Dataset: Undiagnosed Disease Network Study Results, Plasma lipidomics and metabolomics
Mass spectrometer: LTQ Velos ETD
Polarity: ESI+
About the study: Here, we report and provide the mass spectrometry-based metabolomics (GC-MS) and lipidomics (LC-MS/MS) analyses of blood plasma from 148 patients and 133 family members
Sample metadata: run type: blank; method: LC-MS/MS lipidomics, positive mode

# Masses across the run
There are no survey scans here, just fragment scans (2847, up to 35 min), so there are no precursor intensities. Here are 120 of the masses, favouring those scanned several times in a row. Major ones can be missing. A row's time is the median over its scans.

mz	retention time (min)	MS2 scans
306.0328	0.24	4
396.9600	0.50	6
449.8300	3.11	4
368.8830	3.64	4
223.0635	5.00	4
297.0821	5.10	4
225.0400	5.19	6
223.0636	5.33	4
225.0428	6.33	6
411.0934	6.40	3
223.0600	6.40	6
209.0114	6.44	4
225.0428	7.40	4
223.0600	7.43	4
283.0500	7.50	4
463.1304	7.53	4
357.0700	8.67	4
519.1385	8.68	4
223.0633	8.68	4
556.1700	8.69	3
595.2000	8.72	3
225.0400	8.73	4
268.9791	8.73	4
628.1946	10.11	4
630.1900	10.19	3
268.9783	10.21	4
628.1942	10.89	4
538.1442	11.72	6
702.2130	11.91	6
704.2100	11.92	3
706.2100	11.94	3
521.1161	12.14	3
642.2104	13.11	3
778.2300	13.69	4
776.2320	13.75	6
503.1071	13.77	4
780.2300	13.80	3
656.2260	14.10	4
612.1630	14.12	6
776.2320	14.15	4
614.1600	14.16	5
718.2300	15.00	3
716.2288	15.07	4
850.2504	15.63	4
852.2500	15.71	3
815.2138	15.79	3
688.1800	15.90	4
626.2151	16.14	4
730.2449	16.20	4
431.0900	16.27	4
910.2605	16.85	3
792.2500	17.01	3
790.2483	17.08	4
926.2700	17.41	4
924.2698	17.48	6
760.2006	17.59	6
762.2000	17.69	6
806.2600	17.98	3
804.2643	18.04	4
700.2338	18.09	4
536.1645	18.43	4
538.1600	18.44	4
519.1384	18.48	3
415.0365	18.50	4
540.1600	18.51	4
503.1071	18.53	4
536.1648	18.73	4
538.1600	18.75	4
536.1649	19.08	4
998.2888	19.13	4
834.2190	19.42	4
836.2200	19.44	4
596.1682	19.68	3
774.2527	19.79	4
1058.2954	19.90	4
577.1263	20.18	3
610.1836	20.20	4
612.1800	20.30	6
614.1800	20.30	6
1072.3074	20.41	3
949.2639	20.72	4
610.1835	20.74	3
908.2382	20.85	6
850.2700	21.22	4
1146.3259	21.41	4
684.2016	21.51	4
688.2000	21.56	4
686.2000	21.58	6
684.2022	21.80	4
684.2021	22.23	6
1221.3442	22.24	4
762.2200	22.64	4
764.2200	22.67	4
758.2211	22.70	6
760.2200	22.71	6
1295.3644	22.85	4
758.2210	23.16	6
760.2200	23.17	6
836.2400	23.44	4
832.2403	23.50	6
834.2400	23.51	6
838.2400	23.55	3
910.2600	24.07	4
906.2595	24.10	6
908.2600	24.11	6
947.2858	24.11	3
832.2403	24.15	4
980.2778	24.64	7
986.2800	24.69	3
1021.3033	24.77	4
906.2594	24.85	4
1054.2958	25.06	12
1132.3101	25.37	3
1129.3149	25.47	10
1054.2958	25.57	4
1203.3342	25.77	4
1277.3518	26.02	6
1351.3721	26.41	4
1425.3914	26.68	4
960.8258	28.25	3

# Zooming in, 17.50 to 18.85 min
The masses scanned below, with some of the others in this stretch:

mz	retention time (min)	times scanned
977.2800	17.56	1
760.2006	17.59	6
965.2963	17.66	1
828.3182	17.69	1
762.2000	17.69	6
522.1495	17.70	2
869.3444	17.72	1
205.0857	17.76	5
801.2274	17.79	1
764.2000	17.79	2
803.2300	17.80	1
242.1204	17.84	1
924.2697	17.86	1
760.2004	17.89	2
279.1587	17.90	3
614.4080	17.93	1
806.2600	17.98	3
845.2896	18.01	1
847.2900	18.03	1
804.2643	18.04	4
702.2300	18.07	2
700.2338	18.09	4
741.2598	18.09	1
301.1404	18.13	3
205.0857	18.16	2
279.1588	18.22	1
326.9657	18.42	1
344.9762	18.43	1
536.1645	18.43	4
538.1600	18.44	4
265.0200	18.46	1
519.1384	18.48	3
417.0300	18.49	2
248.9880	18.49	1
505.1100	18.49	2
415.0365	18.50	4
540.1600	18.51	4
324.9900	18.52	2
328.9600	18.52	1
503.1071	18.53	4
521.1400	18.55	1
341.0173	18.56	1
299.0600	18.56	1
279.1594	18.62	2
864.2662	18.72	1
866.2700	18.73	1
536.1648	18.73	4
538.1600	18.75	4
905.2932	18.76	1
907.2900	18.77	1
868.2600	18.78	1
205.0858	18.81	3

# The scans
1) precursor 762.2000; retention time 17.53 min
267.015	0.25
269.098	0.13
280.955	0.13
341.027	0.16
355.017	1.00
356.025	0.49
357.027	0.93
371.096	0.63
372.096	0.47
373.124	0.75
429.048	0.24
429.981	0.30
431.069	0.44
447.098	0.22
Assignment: Reads as siloxane background ion. A better scan would help confirm this. Estimated probability 0.93.

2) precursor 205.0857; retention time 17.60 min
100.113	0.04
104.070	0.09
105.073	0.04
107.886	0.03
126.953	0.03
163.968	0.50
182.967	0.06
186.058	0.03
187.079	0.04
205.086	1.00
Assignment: Best ion formula, uncertain: C12H13O3+. A better scan would help confirm this.

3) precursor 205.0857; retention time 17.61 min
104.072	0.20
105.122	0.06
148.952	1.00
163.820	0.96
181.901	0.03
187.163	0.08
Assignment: Best ion formula, uncertain: C12H13O3+. A better scan would help confirm this. Much of the strong signal is not assigned to this ion.

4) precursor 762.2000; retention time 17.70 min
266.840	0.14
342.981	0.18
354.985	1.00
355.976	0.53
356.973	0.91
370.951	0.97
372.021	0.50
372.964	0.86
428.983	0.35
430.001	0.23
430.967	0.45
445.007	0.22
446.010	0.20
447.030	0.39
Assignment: Reads as siloxane background ion. A better scan would help confirm this. Estimated probability 0.93.

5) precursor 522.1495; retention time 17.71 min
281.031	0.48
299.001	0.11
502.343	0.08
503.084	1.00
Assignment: Reads as siloxane background ion. A better scan would help confirm this. Estimated probability 0.93.

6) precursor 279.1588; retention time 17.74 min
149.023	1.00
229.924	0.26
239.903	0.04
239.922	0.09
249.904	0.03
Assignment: C16H23O4+; most likely C16H22O4 as [M+H]+. No structure assigned. Estimated probability 0.72. Class: Benzene and substituted derivatives. A better scan would help confirm this.
Ranked candidates for C16H22O4 [M+H]+: Dibutyl phthalate, CCCCOC(=O)c1ccccc1C(=O)OCCCC 25% | Octyl hydrogen phthalate, CCCCCCCCOC(=O)c1ccccc1C(=O)O 7% | Diisobutyl phthalate, CC(C)COC(=O)c1ccccc1C(=O)OCC(C)C 6% | other 62%
Fragment ions: 149.023 C8H5O3+

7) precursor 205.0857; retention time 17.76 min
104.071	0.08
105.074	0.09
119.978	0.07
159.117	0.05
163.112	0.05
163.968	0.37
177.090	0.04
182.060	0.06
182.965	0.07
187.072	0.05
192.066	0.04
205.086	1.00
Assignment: Best ion formula, uncertain: C12H13O3+. A better scan would help confirm this.

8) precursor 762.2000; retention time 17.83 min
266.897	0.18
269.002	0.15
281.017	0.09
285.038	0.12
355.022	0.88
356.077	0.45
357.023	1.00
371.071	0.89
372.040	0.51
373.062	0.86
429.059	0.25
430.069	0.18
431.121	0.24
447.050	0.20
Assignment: Reads as siloxane background ion. A better scan would help confirm this. Estimated probability 0.93.

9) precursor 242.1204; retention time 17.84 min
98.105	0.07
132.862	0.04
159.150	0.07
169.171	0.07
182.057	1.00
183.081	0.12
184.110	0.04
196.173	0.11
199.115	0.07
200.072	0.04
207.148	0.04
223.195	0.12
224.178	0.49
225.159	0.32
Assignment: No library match. Formula: undetermined.

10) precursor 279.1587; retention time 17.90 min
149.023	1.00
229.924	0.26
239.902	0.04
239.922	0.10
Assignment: C16H23O4+; most likely C16H22O4 as [M+H]+. No structure assigned. Estimated probability 0.71. Class: Benzene and substituted derivatives. A better scan would help confirm this.
Ranked candidates for C16H22O4 [M+H]+: Dibutyl phthalate, CCCCOC(=O)c1ccccc1C(=O)OCCCC 25% | Diisobutyl phthalate, CC(C)COC(=O)c1ccccc1C(=O)OCC(C)C 6% | Octyl hydrogen phthalate, CCCCCCCCOC(=O)c1ccccc1C(=O)O 6% | other 63%
Fragment ions: 149.023 C8H5O3+

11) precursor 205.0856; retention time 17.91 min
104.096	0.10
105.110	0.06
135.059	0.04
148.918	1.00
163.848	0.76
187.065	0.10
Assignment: Best ion formula, uncertain: C12H13O3+. A better scan would help confirm this. Much of the strong signal is not assigned to this ion.

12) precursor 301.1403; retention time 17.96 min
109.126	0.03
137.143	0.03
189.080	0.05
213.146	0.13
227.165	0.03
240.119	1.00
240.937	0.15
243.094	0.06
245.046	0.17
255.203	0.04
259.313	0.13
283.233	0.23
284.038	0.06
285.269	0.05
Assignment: Best ion formula, uncertain: C16H22NaO4+. A better scan would help confirm this. Much of the strong signal is not assigned to this ion.

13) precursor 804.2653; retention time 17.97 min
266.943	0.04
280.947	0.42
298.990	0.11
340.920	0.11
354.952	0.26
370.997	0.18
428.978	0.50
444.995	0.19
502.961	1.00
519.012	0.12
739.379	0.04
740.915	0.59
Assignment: Reads as siloxane background ion. A better scan would help confirm this. Estimated probability 0.93.

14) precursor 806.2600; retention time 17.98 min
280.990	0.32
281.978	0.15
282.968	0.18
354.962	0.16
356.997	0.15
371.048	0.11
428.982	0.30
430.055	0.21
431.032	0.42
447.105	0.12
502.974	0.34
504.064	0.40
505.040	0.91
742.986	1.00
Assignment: Reads as siloxane background ion. A better scan would help confirm this. Estimated probability 0.93.

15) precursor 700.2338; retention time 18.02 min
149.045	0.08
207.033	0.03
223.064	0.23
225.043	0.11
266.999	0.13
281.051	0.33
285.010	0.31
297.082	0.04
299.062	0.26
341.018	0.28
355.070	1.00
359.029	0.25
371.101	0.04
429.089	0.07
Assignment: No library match. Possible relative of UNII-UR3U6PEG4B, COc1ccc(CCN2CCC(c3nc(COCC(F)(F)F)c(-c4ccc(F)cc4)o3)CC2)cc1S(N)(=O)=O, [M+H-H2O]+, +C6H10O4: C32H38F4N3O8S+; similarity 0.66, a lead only. Formula: undetermined.

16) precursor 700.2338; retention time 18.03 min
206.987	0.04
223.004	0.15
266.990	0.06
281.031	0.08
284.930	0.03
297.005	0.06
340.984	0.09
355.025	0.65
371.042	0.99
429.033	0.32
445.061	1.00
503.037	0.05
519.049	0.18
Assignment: Reads as siloxane background ion. A better scan would help confirm this. Estimated probability 0.93.

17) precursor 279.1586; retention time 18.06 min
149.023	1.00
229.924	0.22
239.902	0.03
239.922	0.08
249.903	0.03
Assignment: Ion formula C16H23O4+; adduct and structure open. A better scan would help confirm this. Estimated probability 0.91.
Fragment ions: 149.023 C8H5O3+

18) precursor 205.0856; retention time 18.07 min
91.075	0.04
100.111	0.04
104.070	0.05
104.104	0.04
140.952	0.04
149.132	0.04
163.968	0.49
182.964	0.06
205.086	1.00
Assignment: Best ion formula, uncertain: C12H13O3+. A better scan would help confirm this.

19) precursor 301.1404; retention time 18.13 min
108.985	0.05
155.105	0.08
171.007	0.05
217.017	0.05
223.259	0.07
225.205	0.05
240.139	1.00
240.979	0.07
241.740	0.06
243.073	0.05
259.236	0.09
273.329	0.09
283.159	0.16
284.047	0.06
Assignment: Ion formula C16H22NaO4+; adduct and structure open. This ion alone may not settle the call. Much of the strong signal is not assigned to this ion.

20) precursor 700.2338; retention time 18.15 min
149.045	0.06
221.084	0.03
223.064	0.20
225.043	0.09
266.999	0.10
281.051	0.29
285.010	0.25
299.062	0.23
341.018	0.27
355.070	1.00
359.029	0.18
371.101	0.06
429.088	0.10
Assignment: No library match. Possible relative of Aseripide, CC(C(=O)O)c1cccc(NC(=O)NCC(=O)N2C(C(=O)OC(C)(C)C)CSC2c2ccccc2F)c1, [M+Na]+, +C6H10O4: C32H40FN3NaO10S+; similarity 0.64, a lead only. Formula: undetermined.

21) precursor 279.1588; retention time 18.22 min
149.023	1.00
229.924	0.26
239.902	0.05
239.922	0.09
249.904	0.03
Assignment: [M+H]+ of C16H22O4; a weak lead is Dibutyl phthalate, CCCCOC(=O)c1ccccc1C(=O)OCCCC or something close to it. Estimated probability 0.69.
Fragment ions: 149.023 C8H5O3+

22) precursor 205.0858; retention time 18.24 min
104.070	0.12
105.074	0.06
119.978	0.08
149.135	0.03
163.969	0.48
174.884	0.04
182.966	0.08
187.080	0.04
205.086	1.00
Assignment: Best ion formula, uncertain: C12H13O3+. A better scan would help confirm this.

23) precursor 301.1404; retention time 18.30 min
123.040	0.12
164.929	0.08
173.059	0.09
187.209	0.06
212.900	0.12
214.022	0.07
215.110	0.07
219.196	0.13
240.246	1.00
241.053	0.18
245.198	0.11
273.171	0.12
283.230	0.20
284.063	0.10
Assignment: Best ion formula, uncertain: C16H22NaO4+. This ion alone may not settle the call. Much of the strong signal is not assigned to this ion.

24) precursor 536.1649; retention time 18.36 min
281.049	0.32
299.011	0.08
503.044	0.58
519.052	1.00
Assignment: Reads as siloxane background ion. A better scan would help confirm this. Estimated probability 0.93.

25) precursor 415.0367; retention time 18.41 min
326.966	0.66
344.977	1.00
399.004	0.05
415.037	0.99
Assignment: Reads as inorganic or metal-containing ion. Estimated probability 0.80.

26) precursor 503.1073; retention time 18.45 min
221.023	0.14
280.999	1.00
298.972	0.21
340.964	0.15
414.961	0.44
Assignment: Reads as siloxane background ion. A better scan would help confirm this. Estimated probability 0.93.

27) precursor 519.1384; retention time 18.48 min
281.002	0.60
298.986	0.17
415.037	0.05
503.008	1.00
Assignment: Reads as siloxane background ion. A better scan would help confirm this. Estimated probability 0.93.

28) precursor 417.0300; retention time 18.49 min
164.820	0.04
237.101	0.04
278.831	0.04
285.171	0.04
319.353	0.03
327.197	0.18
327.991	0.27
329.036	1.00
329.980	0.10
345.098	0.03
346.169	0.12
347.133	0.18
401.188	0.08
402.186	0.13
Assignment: Reads as inorganic or metal-containing ion. A better scan would help confirm this. Estimated probability 0.76.

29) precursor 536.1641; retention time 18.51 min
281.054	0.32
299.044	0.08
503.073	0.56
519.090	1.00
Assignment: Reads as siloxane background ion. A better scan would help confirm this. Estimated probability 0.93.

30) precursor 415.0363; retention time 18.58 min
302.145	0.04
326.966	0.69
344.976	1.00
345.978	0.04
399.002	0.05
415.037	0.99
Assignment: Reads as inorganic or metal-containing ion. Estimated probability 0.80.

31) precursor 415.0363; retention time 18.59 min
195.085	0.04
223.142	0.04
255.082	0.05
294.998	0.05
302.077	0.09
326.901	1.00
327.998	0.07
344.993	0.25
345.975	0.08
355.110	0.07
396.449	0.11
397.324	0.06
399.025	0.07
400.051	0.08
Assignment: Reads as inorganic or metal-containing ion. A better scan would help confirm this. Estimated probability 0.78.

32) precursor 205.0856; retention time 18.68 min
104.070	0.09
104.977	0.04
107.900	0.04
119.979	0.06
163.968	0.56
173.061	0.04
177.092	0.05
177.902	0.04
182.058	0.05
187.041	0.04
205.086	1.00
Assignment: Best ion formula, uncertain: C12H13O3+. A better scan would help confirm this.

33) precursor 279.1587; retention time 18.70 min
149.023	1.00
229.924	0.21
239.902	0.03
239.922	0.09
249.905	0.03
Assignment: C16H23O4+; most likely C16H22O4 as [M+H]+. No structure assigned. Estimated probability 0.85. Class: Benzene and substituted derivatives. A better scan would help confirm this.
Ranked candidates for C16H22O4 [M+H]+: Dibutyl phthalate, CCCCOC(=O)c1ccccc1C(=O)OCCCC 31% | Diisobutyl phthalate, CC(C)COC(=O)c1ccccc1C(=O)OCC(C)C 6% | Octyl hydrogen phthalate, CCCCCCCCOC(=O)c1ccccc1C(=O)O 4% | other 59%
Fragment ions: 149.023 C8H5O3+

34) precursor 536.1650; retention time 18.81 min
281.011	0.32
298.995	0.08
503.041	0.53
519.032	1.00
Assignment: Reads as siloxane background ion. A better scan would help confirm this. Estimated probability 0.93.

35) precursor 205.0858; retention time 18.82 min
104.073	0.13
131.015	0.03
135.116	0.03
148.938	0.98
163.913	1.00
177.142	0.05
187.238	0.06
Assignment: Best ion formula, uncertain: C12H13O3+. A better scan would help confirm this. Much of the strong signal is not assigned to this ion.

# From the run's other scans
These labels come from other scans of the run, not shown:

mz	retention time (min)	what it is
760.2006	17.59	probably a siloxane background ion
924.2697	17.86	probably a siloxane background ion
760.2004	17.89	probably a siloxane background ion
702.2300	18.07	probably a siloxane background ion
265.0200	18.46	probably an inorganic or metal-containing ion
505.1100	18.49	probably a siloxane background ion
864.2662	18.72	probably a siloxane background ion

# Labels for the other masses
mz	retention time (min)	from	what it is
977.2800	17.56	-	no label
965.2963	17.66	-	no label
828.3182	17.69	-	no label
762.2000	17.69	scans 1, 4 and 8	probably a siloxane background ion
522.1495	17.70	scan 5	probably a siloxane background ion
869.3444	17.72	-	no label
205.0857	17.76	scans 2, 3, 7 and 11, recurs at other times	tentatively C12H13O3+ (perhaps background, or a peak's tail)
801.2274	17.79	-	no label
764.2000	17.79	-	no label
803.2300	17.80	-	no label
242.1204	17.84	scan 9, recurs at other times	no label (perhaps background, or a peak's tail)
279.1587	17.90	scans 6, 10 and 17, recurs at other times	probably C16H22O4 [M+H]+ (perhaps background, or a peak's tail)
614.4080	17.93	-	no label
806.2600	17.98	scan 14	probably a siloxane background ion
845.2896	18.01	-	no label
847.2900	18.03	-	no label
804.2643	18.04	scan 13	probably a siloxane background ion
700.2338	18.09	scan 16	probably a siloxane background ion
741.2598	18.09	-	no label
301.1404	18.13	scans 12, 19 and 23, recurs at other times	tentatively C16H22NaO4+ (the spectrum may be mixed) (perhaps background, or a peak's tail)
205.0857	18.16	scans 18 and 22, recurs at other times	tentatively C12H13O3+ (perhaps background, or a peak's tail)
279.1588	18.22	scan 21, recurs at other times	tentatively Dibutyl phthalate or an isomer, C16H22O4 [M+H]+, usually a lab contaminant (perhaps background, or a peak's tail)
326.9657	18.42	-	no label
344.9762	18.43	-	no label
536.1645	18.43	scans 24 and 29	probably a siloxane background ion
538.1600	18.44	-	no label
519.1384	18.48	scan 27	probably a siloxane background ion
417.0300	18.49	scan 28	probably an inorganic or metal-containing ion
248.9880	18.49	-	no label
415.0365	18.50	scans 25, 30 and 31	probably an inorganic or metal-containing ion
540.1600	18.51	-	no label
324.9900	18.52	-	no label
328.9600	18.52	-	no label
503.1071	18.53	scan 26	probably a siloxane background ion
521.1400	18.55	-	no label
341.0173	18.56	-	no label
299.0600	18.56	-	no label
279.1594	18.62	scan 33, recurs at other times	probably C16H22O4 [M+H]+ (perhaps background, or a peak's tail)
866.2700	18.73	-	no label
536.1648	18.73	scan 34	probably a siloxane background ion
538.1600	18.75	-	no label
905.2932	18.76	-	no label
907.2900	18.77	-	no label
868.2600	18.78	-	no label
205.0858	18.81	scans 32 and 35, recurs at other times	tentatively C12H13O3+ (perhaps background, or a peak's tail)